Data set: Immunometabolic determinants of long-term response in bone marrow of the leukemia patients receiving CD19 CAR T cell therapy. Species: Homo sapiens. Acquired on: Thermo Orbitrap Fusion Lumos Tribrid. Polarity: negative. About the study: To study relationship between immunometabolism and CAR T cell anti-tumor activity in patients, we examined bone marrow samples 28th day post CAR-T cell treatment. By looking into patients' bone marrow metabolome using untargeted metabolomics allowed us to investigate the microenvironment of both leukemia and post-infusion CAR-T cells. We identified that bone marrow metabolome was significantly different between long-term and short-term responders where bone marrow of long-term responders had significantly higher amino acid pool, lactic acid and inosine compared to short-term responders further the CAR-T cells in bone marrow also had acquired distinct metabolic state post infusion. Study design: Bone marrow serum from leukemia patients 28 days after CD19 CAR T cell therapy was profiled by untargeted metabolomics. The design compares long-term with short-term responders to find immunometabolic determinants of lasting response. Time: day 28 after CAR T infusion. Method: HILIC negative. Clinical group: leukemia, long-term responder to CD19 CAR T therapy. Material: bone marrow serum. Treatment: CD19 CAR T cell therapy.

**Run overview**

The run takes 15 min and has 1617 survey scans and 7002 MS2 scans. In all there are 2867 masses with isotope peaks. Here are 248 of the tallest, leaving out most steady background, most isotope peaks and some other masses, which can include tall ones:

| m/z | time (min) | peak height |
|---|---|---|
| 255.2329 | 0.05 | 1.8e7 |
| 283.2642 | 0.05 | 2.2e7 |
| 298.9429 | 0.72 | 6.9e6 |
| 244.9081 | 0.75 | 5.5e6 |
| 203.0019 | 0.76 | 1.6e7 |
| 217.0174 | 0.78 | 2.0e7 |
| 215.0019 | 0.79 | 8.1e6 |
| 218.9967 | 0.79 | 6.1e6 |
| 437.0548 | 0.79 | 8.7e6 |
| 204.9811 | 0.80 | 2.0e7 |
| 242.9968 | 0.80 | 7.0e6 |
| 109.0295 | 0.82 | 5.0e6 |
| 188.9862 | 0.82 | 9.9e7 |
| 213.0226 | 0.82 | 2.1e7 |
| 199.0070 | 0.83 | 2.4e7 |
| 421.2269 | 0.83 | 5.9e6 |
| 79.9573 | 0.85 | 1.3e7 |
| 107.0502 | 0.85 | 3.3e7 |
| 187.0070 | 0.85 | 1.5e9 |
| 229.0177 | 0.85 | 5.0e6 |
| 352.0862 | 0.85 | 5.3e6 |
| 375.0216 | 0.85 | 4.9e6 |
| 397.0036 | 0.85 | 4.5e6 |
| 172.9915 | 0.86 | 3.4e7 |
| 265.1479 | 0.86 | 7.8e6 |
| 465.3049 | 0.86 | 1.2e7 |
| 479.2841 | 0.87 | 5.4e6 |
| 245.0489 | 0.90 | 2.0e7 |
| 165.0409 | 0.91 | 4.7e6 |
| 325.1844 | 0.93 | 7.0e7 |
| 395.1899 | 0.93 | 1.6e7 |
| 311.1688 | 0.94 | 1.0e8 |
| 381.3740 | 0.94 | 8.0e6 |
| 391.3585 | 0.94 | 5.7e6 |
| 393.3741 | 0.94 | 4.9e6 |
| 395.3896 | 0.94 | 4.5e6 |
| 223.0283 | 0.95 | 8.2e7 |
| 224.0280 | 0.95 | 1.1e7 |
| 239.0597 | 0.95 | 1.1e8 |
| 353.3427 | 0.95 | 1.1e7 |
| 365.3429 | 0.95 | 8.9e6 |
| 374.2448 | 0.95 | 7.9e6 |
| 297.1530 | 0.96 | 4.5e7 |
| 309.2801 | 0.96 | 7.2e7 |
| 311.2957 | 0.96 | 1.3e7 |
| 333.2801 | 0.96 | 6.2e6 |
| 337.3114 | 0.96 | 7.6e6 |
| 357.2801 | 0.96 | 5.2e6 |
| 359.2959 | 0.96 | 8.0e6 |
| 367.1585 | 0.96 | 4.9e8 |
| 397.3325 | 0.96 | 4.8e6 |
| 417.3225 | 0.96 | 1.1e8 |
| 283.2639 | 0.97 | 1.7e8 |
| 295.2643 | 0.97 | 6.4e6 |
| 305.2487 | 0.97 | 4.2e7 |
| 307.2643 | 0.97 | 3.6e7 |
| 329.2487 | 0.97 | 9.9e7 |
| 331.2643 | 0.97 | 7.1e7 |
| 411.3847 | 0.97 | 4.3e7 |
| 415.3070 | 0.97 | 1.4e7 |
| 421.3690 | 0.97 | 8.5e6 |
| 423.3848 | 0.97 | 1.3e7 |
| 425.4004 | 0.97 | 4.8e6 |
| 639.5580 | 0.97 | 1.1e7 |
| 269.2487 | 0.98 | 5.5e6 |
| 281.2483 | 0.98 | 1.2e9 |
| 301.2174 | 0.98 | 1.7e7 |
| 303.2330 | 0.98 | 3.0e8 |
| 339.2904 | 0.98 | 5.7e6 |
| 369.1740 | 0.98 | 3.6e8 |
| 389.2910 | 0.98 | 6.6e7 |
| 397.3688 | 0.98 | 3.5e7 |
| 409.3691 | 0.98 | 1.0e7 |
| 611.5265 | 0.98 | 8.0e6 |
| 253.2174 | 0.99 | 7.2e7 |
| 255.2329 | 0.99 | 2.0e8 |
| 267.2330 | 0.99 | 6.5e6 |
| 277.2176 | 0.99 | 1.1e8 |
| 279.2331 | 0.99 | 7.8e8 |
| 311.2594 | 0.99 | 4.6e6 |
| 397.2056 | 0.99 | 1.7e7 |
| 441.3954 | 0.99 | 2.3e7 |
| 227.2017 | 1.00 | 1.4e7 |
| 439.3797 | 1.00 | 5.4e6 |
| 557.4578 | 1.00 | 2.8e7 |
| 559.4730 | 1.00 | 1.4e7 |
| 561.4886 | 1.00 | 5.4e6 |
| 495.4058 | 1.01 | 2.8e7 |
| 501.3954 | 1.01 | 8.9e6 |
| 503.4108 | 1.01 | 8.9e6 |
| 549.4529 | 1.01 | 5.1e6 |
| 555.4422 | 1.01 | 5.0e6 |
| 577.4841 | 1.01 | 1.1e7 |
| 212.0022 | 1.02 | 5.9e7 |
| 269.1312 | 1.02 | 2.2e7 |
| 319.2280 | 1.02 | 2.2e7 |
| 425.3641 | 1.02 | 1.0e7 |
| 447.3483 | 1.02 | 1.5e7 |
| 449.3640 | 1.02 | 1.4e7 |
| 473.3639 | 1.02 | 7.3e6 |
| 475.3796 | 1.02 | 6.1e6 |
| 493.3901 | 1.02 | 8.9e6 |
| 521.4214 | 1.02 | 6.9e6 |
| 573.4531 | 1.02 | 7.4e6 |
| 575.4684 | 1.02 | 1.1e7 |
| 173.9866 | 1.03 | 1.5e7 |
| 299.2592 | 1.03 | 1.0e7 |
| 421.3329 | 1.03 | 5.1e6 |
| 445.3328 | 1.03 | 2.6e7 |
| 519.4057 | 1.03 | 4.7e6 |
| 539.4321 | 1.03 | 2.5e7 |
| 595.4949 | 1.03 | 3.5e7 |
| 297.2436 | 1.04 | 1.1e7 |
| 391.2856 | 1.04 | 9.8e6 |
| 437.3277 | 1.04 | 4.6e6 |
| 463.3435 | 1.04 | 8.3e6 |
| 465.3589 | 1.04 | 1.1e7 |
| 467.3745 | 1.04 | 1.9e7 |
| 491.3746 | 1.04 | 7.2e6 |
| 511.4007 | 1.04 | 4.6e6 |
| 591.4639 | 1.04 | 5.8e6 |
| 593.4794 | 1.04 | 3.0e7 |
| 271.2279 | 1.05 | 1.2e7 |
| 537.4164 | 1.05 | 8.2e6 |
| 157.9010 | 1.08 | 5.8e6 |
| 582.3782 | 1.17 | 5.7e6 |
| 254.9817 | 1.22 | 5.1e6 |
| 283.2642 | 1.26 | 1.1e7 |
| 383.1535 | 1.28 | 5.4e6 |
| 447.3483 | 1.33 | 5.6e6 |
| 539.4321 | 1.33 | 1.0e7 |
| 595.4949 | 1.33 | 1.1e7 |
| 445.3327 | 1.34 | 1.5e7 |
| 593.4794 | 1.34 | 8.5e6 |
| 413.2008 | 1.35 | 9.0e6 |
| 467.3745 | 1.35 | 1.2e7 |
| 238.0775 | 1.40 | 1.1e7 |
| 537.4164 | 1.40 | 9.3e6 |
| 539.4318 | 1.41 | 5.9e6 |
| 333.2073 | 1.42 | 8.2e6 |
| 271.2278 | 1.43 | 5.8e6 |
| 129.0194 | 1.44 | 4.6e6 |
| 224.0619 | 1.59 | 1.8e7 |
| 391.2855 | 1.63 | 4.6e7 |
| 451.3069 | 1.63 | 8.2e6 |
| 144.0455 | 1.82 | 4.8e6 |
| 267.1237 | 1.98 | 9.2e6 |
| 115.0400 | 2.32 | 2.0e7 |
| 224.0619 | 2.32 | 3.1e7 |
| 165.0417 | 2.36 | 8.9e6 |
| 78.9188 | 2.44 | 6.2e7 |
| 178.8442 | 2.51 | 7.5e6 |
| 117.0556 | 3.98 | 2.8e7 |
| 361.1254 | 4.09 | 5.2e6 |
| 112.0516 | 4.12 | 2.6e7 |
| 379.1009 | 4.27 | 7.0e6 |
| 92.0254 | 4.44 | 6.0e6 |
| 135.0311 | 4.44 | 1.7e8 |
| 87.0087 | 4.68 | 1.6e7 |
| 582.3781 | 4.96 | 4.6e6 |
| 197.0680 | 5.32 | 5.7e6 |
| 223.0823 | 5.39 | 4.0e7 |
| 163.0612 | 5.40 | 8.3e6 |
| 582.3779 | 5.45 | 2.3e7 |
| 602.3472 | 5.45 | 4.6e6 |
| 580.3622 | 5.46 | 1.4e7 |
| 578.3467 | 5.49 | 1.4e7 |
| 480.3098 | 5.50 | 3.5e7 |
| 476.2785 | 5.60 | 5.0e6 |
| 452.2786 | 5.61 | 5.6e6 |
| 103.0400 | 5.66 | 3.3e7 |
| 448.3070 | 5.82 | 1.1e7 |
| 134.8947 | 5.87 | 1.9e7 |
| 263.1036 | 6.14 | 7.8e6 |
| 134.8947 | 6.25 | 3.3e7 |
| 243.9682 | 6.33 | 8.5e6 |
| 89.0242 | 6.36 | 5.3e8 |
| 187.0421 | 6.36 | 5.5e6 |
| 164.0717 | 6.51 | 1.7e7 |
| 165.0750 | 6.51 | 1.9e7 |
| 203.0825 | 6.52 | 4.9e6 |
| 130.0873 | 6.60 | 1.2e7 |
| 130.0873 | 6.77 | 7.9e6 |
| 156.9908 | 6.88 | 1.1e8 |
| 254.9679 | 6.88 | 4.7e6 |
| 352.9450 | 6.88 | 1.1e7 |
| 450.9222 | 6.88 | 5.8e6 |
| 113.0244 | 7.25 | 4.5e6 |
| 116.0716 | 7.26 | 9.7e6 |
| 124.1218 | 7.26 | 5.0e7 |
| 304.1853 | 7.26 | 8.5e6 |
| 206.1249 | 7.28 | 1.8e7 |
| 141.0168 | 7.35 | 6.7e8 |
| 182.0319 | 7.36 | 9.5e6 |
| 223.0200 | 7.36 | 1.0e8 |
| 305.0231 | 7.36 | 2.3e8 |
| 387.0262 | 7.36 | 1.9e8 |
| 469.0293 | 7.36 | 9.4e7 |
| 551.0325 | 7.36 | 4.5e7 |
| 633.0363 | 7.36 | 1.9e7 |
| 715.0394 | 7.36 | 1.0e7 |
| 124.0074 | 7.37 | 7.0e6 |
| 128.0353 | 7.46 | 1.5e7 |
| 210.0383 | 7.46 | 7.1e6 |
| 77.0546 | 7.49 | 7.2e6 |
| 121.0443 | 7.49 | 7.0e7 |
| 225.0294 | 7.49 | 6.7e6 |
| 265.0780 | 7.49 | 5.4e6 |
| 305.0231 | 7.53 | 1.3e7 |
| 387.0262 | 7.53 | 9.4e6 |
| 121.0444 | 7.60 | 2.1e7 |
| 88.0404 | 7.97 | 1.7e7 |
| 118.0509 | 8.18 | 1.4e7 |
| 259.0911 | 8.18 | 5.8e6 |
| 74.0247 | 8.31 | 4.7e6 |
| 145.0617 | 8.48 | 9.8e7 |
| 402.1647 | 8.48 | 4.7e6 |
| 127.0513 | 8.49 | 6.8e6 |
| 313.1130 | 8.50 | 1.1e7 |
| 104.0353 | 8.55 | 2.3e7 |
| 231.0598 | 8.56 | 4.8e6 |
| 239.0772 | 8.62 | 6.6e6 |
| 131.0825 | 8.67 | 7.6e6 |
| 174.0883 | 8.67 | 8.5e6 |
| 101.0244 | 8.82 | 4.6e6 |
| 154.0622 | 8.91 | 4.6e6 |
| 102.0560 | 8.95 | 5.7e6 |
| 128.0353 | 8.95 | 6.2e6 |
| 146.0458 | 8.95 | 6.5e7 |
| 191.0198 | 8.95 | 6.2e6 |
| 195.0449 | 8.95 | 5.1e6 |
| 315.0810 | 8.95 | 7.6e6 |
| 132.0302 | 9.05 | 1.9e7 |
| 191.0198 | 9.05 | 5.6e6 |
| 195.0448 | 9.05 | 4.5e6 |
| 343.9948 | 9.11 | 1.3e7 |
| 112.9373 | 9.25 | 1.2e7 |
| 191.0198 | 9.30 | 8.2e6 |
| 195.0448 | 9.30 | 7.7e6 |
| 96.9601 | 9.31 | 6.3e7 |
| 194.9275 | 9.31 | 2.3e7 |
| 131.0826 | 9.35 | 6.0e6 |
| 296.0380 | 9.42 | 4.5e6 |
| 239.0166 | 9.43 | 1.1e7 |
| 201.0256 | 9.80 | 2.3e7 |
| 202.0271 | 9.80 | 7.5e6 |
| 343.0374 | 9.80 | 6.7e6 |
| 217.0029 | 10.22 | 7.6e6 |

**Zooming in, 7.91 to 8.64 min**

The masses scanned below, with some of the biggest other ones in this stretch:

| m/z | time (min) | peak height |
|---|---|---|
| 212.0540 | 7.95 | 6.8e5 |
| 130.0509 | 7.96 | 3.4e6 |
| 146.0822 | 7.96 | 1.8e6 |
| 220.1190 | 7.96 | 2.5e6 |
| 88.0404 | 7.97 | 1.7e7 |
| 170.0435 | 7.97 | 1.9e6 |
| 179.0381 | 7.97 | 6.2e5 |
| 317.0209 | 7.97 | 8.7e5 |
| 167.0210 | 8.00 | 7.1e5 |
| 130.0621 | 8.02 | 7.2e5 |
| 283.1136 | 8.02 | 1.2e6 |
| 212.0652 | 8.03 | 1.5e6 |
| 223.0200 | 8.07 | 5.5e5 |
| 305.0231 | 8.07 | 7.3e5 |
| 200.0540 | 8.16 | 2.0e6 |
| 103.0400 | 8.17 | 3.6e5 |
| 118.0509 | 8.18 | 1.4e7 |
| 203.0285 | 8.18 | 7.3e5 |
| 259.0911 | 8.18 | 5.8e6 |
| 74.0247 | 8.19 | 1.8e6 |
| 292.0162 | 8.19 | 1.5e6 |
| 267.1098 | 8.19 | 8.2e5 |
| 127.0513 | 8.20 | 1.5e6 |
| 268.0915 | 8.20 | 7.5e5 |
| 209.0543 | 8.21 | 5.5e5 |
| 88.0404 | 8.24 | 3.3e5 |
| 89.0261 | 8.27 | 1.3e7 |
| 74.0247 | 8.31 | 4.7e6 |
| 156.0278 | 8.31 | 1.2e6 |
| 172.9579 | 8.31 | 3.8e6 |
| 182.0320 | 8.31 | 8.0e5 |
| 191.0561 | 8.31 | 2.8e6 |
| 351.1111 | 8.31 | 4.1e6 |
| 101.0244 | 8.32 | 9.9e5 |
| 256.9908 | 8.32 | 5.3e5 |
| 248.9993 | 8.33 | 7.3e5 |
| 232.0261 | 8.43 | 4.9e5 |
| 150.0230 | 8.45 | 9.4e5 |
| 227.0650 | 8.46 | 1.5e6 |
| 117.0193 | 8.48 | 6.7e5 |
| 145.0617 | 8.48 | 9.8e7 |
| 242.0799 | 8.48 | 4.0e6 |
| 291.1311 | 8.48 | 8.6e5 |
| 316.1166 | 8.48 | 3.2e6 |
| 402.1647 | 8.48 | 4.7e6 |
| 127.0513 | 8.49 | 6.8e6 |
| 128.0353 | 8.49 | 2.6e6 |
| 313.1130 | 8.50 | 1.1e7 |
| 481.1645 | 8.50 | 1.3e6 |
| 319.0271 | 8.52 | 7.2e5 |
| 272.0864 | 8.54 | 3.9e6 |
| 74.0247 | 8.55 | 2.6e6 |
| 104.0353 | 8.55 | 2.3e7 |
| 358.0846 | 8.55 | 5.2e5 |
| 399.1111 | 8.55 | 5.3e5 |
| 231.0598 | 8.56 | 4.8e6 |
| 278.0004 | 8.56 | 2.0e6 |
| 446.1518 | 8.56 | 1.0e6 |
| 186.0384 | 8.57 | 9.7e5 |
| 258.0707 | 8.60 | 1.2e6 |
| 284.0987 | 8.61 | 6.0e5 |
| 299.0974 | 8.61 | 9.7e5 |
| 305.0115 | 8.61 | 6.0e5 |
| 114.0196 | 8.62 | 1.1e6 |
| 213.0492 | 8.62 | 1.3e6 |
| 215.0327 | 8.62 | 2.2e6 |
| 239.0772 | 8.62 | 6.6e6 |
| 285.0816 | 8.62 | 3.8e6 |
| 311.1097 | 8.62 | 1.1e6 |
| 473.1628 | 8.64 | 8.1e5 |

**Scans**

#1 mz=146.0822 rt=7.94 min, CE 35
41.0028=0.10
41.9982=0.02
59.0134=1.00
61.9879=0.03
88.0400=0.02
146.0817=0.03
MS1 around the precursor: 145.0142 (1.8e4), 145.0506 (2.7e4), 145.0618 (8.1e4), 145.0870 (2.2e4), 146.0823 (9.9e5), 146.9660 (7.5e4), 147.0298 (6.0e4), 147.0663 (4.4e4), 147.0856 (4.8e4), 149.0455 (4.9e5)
Likely formula C6H13NO3 ([M-H]-, ion C6H12NO3-). Confidence 0.97.
Peak assignments:
- 41.0028: C2HO-
- 59.0134: C2H3O2- (C4H9NO lost)
- 146.0817: C6H12NO3- (precursor)
Chance of each structure for C6H13NO3 [M-H]-:
- 0.15 oxibetaine, C[N+](C)(CCO)CC(=O)[O-]
- 0.04 3-(3-hydroxypropylamino)propanoic acid, O=C(O)CCNCCCO
- 0.81 none of these

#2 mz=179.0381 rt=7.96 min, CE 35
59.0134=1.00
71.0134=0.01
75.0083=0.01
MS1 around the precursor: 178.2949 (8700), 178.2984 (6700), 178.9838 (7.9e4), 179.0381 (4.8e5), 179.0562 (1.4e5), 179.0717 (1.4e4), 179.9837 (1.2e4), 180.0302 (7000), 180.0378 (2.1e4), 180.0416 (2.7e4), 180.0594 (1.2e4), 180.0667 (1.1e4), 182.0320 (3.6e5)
Likely formula C6H12O4S ([M-H]-, ion C6H11O4S-). Confidence 0.92.
Peak assignments:
- 59.0134: C2H3O2-

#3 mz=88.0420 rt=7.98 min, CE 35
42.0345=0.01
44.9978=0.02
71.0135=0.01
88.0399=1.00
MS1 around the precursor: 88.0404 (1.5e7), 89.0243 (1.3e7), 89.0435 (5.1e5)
The ion is C3H6NO2-. Confidence 0.92.
Peak assignments:
- 42.0345: C2H4N- (CH2O2 lost)
- 44.9978: CHO2- (C2H5N lost)
- 71.0135: C3H3O2- (NH3 lost)
- 88.0399: C3H6NO2- (precursor)

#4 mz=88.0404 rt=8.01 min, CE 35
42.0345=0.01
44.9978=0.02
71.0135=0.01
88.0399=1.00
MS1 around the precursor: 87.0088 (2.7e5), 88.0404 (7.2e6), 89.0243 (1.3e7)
The ion is C3H6NO2-. Confidence 1.00. Likely class: Carboxylic acids and derivatives.
Peak assignments:
- 42.0345: C2H4N- (CH2O2 lost)
- 44.9978: CHO2- (C2H5N lost)
- 71.0135: C3H3O2- (NH3 lost)
- 88.0399: C3H6NO2- (precursor)

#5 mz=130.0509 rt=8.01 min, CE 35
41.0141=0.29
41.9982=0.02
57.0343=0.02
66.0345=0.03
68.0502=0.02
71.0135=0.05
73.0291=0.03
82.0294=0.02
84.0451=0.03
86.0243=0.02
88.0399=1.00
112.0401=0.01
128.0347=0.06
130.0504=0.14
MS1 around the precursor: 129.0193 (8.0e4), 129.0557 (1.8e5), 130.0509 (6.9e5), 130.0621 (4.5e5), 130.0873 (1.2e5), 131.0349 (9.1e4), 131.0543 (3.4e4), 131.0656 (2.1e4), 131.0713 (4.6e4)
The ion is C5H8NO3-. Confidence 1.00.
Peak assignments:
- 71.0135: C3H3O2- (C2H5NO lost)
- 88.0399: C3H6NO2- (C2H2O lost)
- 130.0504: C5H8NO3- (precursor)

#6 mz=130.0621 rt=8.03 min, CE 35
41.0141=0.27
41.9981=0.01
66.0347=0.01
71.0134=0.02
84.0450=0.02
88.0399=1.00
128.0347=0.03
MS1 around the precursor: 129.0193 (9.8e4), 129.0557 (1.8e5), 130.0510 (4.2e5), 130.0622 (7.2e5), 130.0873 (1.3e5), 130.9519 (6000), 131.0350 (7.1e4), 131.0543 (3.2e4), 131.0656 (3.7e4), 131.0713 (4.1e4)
The ion is C4H8N3O2-. Confidence 1.00.
Peak assignments:
- 88.0399: C3H6NO2- (CH2N2 lost)

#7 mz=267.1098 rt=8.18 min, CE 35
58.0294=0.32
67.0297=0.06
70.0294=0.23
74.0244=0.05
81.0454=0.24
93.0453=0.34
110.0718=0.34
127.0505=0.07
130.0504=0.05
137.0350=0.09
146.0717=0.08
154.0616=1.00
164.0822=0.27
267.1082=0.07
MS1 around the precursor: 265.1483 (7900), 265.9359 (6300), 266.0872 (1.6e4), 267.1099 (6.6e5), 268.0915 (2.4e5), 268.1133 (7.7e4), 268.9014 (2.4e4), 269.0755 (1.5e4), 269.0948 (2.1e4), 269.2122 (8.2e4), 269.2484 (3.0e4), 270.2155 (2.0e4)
N-Acetyl-L-carnosine, C11H16N4O4, [M-H]-, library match (level 2). SMILES CC(=O)NCCC(=O)NC(Cc1cnc[nH]1)C(=O)O.
Peak assignments:
- 58.0294: C2H4NO-
- 67.0297: C3H3N2-
- 70.0294: C3H4NO-
- 81.0454: C4H5N2-
- 93.0453: C5H5N2-
- 110.0718: C5H8N3-
- 130.0504: C5H8NO3-
- 137.0350: C6H5N2O2-
- 146.0717: C8H8N3-
- 154.0616: C6H8N3O2-
- 164.0822: C8H10N3O-
- 267.1082: C11H15N4O4- (precursor)

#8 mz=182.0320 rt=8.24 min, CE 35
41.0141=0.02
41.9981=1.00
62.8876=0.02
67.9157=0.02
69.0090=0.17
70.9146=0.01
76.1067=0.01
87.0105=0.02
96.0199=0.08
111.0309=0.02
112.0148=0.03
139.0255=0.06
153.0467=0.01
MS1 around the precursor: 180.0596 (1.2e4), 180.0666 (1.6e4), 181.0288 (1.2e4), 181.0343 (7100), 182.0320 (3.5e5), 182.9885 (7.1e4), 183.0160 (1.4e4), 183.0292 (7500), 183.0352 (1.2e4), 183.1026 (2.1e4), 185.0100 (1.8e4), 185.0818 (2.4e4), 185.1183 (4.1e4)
Likely formula C5H5N5O3 ([M-H]-, ion C5H4N5O3-). Confidence 0.99.
Peak assignments:
- 41.9981: CNO-
- 69.0090: C2HN2O-
- 96.0199: C3H2N3O- (C2H2N2O2 lost)
- 139.0255: C4H3N4O2- (HNCO lost)
Chance of each structure for C5H5N5O3 [M-H]-:
- 0.23 Spiroiminodihydantoin, NC1=NC2(NC(=O)NC2=O)C(=O)N1
- 0.12 5-amino-3,7-dihydropurine-2,6,8-trione, NC12NC(=O)N=C1NC(=O)NC2=O
- 0.05 2-amino-4-hydroxy-1,9-dihydropurine-6,8-dione, NC1=NC2(O)NC(=O)N=C2C(=O)N1
- 0.60 none of these

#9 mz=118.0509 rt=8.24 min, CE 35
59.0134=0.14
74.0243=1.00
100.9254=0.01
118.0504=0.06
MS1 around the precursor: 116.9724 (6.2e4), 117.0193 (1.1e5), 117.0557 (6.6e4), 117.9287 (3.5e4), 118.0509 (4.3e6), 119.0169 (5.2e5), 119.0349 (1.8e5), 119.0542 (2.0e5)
Likely formula C4H9NO3 ([M-H]-, ion C4H8NO3-). Confidence 0.99.
Peak assignments:
- 59.0134: C2H3O2- (C2H5NO lost)
- 74.0243: C2H4NO2- (C2H4O lost)
- 118.0504: C4H8NO3- (precursor)
Chance of each structure for C4H9NO3 [M-H]-:
- 0.45 N-hydroxy-N-(1-hydroxyethyl)acetamide, CC(=O)N(O)C(C)O
- 0.05 N,3-dihydroxybutanamide, CC(O)CC(=O)NO
- 0.05 threonine, CC(O)C(N)C(=O)O
- 0.04 N-hydroxy-N-(2-hydroxyethyl)acetamide, CC(=O)N(O)CCO
- 0.41 none of these

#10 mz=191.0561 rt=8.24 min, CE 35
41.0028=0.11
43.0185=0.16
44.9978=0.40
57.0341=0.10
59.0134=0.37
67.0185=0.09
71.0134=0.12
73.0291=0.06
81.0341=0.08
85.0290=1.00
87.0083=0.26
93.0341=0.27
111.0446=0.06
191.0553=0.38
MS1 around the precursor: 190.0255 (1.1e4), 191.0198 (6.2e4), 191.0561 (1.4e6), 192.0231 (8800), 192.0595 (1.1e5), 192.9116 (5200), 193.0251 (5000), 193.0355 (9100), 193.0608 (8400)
Putatively Quinic acid (C7H12O6, [M-H]-): O=C(O)C1(O)CC(O)C(O)C(O)C1.
Peak assignments:
- 41.0028: C2HO-
- 43.0185: C2H3O-
- 44.9978: CHO2-
- 57.0341: C3H5O-
- 59.0134: C2H3O2- acetate or sugar cross-ring ion
- 67.0185: C4H3O-
- 71.0134: C3H3O2-
- 73.0291: C3H5O2-
- 81.0341: C5H5O-
- 85.0290: C4H5O2-
- 87.0083: C3H3O3-
- 93.0341: C6H5O-
- 111.0446: C6H7O2- (CH4O4 lost)
- 191.0553: C7H11O6- (precursor)

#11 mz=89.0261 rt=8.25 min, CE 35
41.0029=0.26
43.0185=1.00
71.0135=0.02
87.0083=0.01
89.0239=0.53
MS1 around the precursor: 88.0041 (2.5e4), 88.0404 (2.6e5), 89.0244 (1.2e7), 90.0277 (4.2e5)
The ion is C3H5O3-. Confidence 0.92.
Peak assignments:
- 41.0029: C2HO- (CH4O2 lost)
- 43.0185: C2H3O- (CH2O2 lost)
- 89.0239: C3H5O3- (precursor)

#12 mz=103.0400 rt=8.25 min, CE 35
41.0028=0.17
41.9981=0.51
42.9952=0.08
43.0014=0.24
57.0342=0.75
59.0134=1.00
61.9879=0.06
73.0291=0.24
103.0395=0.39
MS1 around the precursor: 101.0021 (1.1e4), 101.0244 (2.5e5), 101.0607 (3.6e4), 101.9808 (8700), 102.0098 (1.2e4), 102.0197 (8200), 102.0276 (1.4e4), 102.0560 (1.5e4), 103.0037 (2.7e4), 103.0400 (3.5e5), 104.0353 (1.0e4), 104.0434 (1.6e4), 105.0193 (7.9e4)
The ion is C4H7O3-. Confidence 1.00.
Peak assignments:
- 41.0028: C2HO- (C2H6O2 lost)
- 57.0342: C3H5O- (CH2O2 lost)
- 59.0134: C2H3O2- (C2H4O lost)
- 73.0291: C3H5O2- (CH2O lost)
- 103.0395: C4H7O3- (precursor)

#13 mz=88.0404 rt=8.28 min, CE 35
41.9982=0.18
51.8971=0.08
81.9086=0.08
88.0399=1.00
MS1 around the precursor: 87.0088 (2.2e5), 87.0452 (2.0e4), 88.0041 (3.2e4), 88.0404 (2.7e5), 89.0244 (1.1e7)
The ion is C3H6NO2-. Confidence 1.00.
Peak assignments:
- 41.9982: CNO- (C2H6O lost)
- 88.0399: C3H6NO2- (precursor)

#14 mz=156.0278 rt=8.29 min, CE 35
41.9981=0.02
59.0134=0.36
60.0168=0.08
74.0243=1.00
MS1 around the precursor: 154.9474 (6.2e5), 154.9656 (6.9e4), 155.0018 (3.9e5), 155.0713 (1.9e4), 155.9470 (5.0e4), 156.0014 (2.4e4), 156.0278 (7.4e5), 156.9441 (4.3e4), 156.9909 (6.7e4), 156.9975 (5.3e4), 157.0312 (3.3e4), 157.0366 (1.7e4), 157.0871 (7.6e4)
The ion is C4H7NNaO4-. Another ion of the same compound would help confirm this. Confidence 0.91.
Peak assignments:
- 59.0134: C2H3O2- (C2H4NNaO2 lost)
- 74.0243: C2H4NO2- (C2H3NaO2 lost)

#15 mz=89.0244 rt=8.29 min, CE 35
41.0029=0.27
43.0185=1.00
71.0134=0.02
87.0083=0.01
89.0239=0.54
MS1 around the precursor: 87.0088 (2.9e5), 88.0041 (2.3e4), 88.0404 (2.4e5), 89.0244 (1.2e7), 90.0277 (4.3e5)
The ion is C3H5O3-. Confidence 1.00.
Peak assignments:
- 41.0029: C2HO- (CH4O2 lost)
- 43.0185: C2H3O- (CH2O2 lost)
- 89.0239: C3H5O3- (precursor)

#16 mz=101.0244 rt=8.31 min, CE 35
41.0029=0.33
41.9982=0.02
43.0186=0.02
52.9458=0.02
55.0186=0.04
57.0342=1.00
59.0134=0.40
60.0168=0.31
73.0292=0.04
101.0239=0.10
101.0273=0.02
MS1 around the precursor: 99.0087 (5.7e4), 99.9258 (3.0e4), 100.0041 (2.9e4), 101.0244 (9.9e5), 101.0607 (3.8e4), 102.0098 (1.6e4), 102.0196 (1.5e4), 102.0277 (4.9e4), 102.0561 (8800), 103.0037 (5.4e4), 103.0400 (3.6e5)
The ion is C4H5O3-. Confidence 1.00.
Peak assignments:
- 41.0029: C2HO- (C2H4O2 lost)
- 57.0342: C3H5O- (CO2 lost)
- 59.0134: C2H3O2- (C2H2O lost)
- 101.0239: C4H5O3- (precursor)

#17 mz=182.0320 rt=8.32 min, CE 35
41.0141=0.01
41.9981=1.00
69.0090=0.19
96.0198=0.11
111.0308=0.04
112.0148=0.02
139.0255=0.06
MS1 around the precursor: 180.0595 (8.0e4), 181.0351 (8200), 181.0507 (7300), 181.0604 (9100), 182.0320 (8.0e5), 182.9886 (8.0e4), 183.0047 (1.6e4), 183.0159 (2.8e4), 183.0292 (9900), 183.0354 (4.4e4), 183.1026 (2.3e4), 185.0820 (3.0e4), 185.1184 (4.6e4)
Likely formula C5H5N5O3 ([M-H]-, ion C5H4N5O3-). Confidence 0.99.
Peak assignments:
- 41.9981: CNO-
- 69.0090: C2HN2O-
- 96.0198: C3H2N3O- (C2H2N2O2 lost)
- 139.0255: C4H3N4O2- (HNCO lost)
Chance of each structure for C5H5N5O3 [M-H]-:
- 0.23 Spiroiminodihydantoin, NC1=NC2(NC(=O)NC2=O)C(=O)N1
- 0.12 5-amino-3,7-dihydropurine-2,6,8-trione, NC12NC(=O)N=C1NC(=O)NC2=O
- 0.05 2-amino-4-hydroxy-1,9-dihydropurine-6,8-dione, NC1=NC2(O)NC(=O)N=C2C(=O)N1
- 0.60 none of these

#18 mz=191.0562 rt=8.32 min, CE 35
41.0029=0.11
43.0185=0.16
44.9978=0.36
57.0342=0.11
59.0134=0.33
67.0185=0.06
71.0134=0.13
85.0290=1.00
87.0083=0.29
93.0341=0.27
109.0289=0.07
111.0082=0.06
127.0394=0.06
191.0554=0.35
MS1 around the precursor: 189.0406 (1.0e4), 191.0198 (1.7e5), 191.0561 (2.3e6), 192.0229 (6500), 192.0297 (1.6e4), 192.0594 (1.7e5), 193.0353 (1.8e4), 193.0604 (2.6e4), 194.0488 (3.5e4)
C7H12O6, seen as [M-H]-. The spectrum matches Quinic acid, O=C(O)C1(O)CC(O)C(O)C(O)C1 (MSI level 2). A positional isomer or stereoisomer could give the same spectrum.
Peak assignments:
- 41.0029: C2HO-
- 43.0185: C2H3O-
- 44.9978: CHO2-
- 57.0342: C3H5O-
- 59.0134: C2H3O2- acetate or sugar cross-ring ion
- 67.0185: C4H3O-
- 71.0134: C3H3O2-
- 85.0290: C4H5O2-
- 87.0083: C3H3O3-
- 93.0341: C6H5O-
- 109.0289: C6H5O2-
- 127.0394: C6H7O3- (CH2O2 + H2O lost)
- 191.0554: C7H11O6- (precursor)

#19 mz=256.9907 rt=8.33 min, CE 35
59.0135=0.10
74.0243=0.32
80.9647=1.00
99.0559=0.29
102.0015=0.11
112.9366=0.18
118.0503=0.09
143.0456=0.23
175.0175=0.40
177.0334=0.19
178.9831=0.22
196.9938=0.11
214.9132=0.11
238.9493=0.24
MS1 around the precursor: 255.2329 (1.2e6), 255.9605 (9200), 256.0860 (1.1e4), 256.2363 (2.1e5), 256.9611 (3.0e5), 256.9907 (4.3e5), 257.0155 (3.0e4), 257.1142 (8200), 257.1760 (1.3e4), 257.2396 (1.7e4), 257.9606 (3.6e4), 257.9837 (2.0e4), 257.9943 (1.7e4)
Likely formula C5H10N2O6S2 ([M-H]-, ion C5H9N2O6S2-). Confidence 0.99. Likely class: Carboxylic acids and derivatives.
Peak assignments:
- 59.0135: C2H3O2-
- 74.0243: C2H4NO2-
- 80.9647: HO3S-
- 99.0559: C4H7N2O-
- 102.0015: C3H4NOS-
- 112.9366: HO3S2-
- 118.0503: C4H8NO3-
- 143.0456: C5H7N2O3-
- 175.0175: C5H7N2O3S- (H2O3S lost)
- 177.0334: C5H9N2O3S- (SO3 lost)
Chance of each structure for C5H10N2O6S2 [M-H]-:
- 0.16 2-[[(2R)-2-amino-3-sulfosulfanylpropanoyl]amino]acetic acid, NC(CSS(=O)(=O)O)C(=O)NCC(=O)O (in silico)
- 0.84 none of these

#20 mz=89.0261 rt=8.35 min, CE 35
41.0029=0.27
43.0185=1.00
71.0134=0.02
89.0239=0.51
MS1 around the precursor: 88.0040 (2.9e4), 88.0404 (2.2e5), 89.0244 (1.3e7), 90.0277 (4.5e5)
The ion is C3H5O3-. Confidence 0.92.
Peak assignments:
- 41.0029: C2HO- (CH4O2 lost)
- 43.0185: C2H3O- (CH2O2 lost)
- 89.0239: C3H5O3- (precursor)

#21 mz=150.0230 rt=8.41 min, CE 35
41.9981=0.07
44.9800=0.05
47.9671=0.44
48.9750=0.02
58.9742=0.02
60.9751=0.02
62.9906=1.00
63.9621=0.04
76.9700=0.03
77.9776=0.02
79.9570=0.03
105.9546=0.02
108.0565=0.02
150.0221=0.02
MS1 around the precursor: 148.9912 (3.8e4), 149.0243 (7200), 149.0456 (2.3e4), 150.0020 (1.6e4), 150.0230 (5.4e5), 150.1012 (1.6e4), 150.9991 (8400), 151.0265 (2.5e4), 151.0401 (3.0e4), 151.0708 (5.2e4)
The ion is C4H8NO3S-. Confidence 1.00.
Peak assignments:
- 41.9981: CNO-
- 44.9800: CHS-
- 62.9906: CH3OS- (C3H5NO2 lost)
- 150.0221: C4H8NO3S- (precursor)

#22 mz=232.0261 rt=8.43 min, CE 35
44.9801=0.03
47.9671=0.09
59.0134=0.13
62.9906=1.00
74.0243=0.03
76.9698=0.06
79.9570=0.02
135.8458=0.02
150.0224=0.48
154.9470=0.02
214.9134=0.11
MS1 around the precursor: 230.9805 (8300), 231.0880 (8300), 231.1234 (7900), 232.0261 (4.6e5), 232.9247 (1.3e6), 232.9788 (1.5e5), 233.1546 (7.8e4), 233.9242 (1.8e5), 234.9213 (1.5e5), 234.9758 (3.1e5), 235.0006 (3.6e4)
[M-H+HCOONa]- of C5H11NO3S, probably Methionine sulfoxide, C[S+]([O-])CCC(N)C(=O)O. Confidence 0.73. Likely class: Carboxylic acids and derivatives. Another ion of the same compound would help confirm this.
Peak assignments:
- 59.0134: C2H3O2- acetate or sugar cross-ring ion
- 62.9906: CH3OS-
- 76.9698: CHO2S-
- 150.0224: C4H8NO3S- (C2H3NaO2 lost)

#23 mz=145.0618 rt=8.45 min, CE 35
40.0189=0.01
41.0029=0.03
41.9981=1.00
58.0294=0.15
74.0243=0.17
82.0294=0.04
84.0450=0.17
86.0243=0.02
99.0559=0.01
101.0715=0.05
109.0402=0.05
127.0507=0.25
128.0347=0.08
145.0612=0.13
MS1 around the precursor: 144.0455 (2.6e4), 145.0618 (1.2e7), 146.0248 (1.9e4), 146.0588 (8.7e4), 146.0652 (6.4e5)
[M-H]- of Glutamine (C5H10N2O3); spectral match. C(N)(CCC(=N)O)C(=O)O No standard was run, so an isomer is possible.
Peak assignments:
- 40.0189: C2H2N-
- 41.9981: CNO-
- 58.0294: C2H4NO- (C3H5NO2 lost)
- 74.0243: C2H4NO2- glycinate
- 82.0294: C4H4NO- (CH5NO2 lost)
- 84.0450: C4H6NO- (CH3NO2 lost)
- 86.0243: C3H4NO2- (C2H5NO lost)
- 99.0559: C4H7N2O- (CH2O2 lost)
- 101.0715: C4H9N2O- (CO2 lost)
- 109.0402: C5H5N2O- (2 H2O lost)
- 127.0507: C5H7N2O2- (H2O lost)
- 128.0347: C5H6NO3- (NH3 lost)
- 145.0612: C5H9N2O3- (precursor)

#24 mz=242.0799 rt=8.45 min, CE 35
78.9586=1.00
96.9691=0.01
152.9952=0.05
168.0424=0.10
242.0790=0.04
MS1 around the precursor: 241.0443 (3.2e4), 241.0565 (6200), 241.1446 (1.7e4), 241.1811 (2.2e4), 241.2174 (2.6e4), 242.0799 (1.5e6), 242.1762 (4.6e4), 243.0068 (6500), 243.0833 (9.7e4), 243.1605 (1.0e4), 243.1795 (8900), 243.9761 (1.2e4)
The ion is C7H17NO6P-. Confidence 1.00.
Peak assignments:
- 78.9586: O3P-
- 152.9952: C3H6O5P- (C4H11NO lost)
- 168.0424: C4H11NO4P- (C3H6O2 lost)
- 242.0790: C7H17NO6P- (precursor)

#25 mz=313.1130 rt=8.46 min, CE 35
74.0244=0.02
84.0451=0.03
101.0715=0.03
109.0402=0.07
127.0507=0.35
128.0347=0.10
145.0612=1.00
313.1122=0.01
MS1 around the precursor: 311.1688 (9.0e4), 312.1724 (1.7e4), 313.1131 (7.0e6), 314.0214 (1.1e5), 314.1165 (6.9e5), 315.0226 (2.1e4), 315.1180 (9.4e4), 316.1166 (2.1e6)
Elutes with scan 23, and together they fit one molecule, C5H10N2O3, as [M-H]- there and [2M+Na-2H]- here. The ion is then C10H18N4NaO6-.
Peak assignments:
- 109.0402: C5H5N2O-
- 127.0507: C5H7N2O2-
- 128.0347: C5H6NO3-
- 145.0612: C5H9N2O3-
- 313.1122: C10H18N4NaO6- (precursor)

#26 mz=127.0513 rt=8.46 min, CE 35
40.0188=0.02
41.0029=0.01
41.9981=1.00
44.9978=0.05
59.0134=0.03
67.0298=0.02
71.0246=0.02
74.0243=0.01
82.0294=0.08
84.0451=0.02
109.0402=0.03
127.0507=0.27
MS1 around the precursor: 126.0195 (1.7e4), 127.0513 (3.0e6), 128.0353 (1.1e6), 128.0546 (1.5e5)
Appears at about the same time as scan 23, and together they fit one molecule, C5H10N2O3, as [M-H]- there and [M-H-H2O]- here. The ion is then C5H7N2O2-.
Peak assignments:
- 41.9981: CNO- (C4H7NO lost)
- 44.9978: CHO2- (C4H6N2 lost)
- 82.0294: C4H4NO- (CH3NO lost)
- 127.0507: C5H7N2O2- (precursor)

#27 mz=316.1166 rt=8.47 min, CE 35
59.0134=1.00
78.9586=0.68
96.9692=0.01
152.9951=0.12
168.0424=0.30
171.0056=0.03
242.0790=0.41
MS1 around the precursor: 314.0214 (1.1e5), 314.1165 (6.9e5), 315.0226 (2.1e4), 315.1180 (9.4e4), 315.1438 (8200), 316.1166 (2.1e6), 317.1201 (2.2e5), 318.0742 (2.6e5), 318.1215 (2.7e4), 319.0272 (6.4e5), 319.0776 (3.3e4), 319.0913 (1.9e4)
The ion is C10H23NO8P-. Confidence 1.00. Likely class: Glycerophospholipids.
Peak assignments:
- 59.0134: C2H3O2-
- 78.9586: O3P-
- 152.9951: C3H6O5P-
- 168.0424: C4H11NO4P-
- 242.0790: C7H17NO6P- (C3H6O2 lost)

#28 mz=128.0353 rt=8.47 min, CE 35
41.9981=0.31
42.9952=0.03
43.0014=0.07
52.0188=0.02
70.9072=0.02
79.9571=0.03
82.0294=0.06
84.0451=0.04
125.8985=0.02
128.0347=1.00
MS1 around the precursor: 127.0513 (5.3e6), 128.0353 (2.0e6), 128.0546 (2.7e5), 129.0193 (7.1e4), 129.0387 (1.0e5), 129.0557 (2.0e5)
The ion is C5H6NO3-. Confidence 1.00.
Peak assignments:
- 41.9981: CNO- (C4H6O2 lost)
- 52.0188: C3H2N- (C2H4O3 lost)
- 82.0294: C4H4NO- (CH2O2 lost)
- 84.0451: C4H6NO- (CO2 lost)
- 128.0347: C5H6NO3- (precursor)

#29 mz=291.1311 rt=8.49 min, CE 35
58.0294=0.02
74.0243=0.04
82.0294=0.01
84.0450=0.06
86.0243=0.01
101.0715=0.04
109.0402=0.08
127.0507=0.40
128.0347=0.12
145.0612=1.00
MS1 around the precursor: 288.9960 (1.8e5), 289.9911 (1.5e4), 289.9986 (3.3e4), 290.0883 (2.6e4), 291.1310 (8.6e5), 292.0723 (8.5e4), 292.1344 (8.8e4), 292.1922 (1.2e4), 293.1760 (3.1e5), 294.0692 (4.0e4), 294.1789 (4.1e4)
Appears at about the same time as scan 23, and together they fit one molecule, C5H10N2O3, as [M-H]- there and [2M-H]- here. That would make the ion C10H19N4O6-.
Peak assignments:
- 84.0450: C4H6NO-
- 109.0402: C5H5N2O-
- 127.0507: C5H7N2O2-
- 128.0347: C5H6NO3-
- 145.0612: C5H9N2O3-

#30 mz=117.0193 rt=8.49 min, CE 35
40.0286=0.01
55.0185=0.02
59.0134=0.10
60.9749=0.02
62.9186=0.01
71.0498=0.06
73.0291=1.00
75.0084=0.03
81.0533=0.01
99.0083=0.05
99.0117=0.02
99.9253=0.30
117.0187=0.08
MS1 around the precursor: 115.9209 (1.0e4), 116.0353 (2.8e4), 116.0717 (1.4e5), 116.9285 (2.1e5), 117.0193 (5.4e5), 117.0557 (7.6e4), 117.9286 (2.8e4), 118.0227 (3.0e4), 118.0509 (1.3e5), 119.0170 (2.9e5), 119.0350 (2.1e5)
Likely formula C4H6O4 ([M-H]-, ion C4H5O4-). Confidence 0.97.
Peak assignments:
- 59.0134: C2H3O2- (C2H2O2 lost)
- 73.0291: C3H5O2- (CO2 lost)
- 99.0083: C4H3O3- (H2O lost)
- 117.0187: C4H5O4- (precursor)
Chance of each structure for C4H6O4 [M-H]-:
- 0.37 Succinic acid, O=C(O)CCC(=O)O
- 0.63 none of these

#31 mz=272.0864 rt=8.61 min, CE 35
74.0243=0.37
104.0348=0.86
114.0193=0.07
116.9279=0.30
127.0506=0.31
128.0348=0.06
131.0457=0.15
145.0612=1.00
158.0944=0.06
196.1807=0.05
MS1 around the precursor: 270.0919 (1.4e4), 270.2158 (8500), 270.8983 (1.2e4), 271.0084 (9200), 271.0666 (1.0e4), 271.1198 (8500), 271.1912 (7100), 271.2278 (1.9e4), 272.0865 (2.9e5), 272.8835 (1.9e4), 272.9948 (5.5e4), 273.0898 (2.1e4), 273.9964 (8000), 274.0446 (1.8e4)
Small ions: 145.0612 C5H9N2O3-, 128.0348 C5H6NO3-, 127.0506 C5H7N2O2-, 114.0193 C4H4NO3-, 104.0348 C3H6NO3-, 74.0243 C2H4NO2-. Often a marker: 74.0243 (glycinate); isomers are possible.

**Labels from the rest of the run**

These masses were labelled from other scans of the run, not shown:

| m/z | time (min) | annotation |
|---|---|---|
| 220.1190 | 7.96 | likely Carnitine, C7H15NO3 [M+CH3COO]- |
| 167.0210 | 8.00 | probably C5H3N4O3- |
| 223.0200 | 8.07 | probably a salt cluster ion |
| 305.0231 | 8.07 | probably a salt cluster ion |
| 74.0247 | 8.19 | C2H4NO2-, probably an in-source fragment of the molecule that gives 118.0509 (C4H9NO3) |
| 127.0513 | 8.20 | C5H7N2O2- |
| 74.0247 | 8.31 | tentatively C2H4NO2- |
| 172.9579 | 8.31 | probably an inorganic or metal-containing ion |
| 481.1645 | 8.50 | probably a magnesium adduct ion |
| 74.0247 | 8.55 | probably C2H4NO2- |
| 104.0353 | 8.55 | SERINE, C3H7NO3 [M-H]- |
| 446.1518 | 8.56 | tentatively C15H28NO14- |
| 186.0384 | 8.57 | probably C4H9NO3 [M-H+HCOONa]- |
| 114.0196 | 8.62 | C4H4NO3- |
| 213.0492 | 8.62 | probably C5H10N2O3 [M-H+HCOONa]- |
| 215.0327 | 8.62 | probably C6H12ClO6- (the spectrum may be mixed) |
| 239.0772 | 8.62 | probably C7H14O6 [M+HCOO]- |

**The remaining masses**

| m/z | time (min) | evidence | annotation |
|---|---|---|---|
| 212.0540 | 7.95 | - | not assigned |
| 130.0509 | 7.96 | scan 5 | C5H8NO3- |
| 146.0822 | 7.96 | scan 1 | probably C6H13NO3 [M-H]- |
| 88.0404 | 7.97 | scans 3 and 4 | C3H6NO2- |
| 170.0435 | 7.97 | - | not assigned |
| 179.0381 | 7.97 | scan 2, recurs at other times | probably C6H12O4S [M-H]- (perhaps background, or a peak's tail) |
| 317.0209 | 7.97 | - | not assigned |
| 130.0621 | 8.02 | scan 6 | C4H8N3O2- |
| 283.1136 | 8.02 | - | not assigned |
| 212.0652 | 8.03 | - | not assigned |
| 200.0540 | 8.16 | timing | probably [M-H+CH3COONa]- of the molecule that gives 118.0509 (C4H9NO3) |
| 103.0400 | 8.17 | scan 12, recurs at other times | C4H7O3- (perhaps background, or a peak's tail) |
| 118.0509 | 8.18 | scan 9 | probably C4H9NO3 [M-H]- |
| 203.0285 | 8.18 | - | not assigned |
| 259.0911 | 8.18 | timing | probably [2M+Na-2H]- of the molecule that gives 118.0509 (C4H9NO3) |
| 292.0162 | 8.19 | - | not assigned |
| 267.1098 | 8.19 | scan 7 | putatively N-Acetyl-L-carnosine, C11H16N4O4 [M-H]- |
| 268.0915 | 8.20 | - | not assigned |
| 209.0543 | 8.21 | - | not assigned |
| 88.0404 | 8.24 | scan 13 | C3H6NO2- |
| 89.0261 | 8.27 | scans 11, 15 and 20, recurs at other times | C3H5O3- (perhaps background, or a peak's tail) |
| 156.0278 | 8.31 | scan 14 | probably C4H7NNaO4- |
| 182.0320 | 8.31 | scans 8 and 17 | probably C5H5N5O3 [M-H]- |
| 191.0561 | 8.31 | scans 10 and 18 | putatively Quinic acid, C7H12O6 [M-H]- |
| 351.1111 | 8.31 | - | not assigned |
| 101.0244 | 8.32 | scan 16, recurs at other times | C4H5O3- (perhaps background, or a peak's tail) |
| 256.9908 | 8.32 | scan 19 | probably C5H10N2O6S2 [M-H]- |
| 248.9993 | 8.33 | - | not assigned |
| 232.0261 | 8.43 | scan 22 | likely Methionine sulfoxide, C5H11NO3S [M-H+HCOONa]- |
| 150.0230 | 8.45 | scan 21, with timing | C4H8NO3S-, probably an in-source fragment of the molecule that gives 232.0261 (likely Methionine sulfoxide) |
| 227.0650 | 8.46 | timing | probably [M-H+CH3COONa]- of the molecule that gives 145.0617 (putatively Glutamine) |
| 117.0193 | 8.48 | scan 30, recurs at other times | probably C4H6O4 [M-H]- (perhaps background, or a peak's tail) |
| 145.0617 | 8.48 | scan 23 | putatively Glutamine, C5H10N2O3 [M-H]- |
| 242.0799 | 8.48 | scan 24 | C7H17NO6P- |
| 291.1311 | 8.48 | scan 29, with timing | probably [2M-H]- of the molecule that gives 145.0617 (putatively Glutamine) |
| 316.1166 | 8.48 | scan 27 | C10H23NO8P- |
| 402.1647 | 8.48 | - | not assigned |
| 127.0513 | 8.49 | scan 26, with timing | probably [M-H-H2O]- of the molecule that gives 145.0617 (putatively Glutamine) |
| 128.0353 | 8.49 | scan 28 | C5H6NO3- |
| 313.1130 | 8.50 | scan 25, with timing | probably [2M+Na-2H]- of the molecule that gives 145.0617 (putatively Glutamine) |
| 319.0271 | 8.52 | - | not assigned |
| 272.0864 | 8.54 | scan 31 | not assigned |
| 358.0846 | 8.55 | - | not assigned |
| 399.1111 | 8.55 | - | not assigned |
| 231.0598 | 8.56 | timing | probably [2M+Na-2H]- of the molecule that gives 104.0353 (SERINE) |
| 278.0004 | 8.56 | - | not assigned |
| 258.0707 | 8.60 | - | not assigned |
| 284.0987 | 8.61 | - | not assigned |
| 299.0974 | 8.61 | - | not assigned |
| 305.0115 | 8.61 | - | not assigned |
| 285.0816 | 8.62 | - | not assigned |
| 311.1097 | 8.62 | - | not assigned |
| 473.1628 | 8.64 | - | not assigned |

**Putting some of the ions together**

- At 8.18 min, 4 masses probably come from one molecule, C4H9NO3: 118.0509 [M-H]-, 200.0540 [M-H+CH3COONa]-, 259.0911 [2M+Na-2H]- and 74.0247 fragment.
- At 8.43 min, 2 masses probably come from one molecule, likely Methionine sulfoxide (C5H11NO3S): 232.0261 [M-H+HCOONa]- and 150.0230 fragment.
- At 8.48 min, 5 masses probably come from one molecule, putatively Glutamine (C5H10N2O3): 145.0617 [M-H]-, 227.0650 [M-H+CH3COONa]-, 127.0513 [M-H-H2O]-, 291.1311 [2M-H]- and 313.1130 [2M+Na-2H]-.
- At 8.55 min, 2 masses probably come from one molecule, SERINE (C3H7NO3): 104.0353 [M-H]- and 231.0598 [2M+Na-2H]-.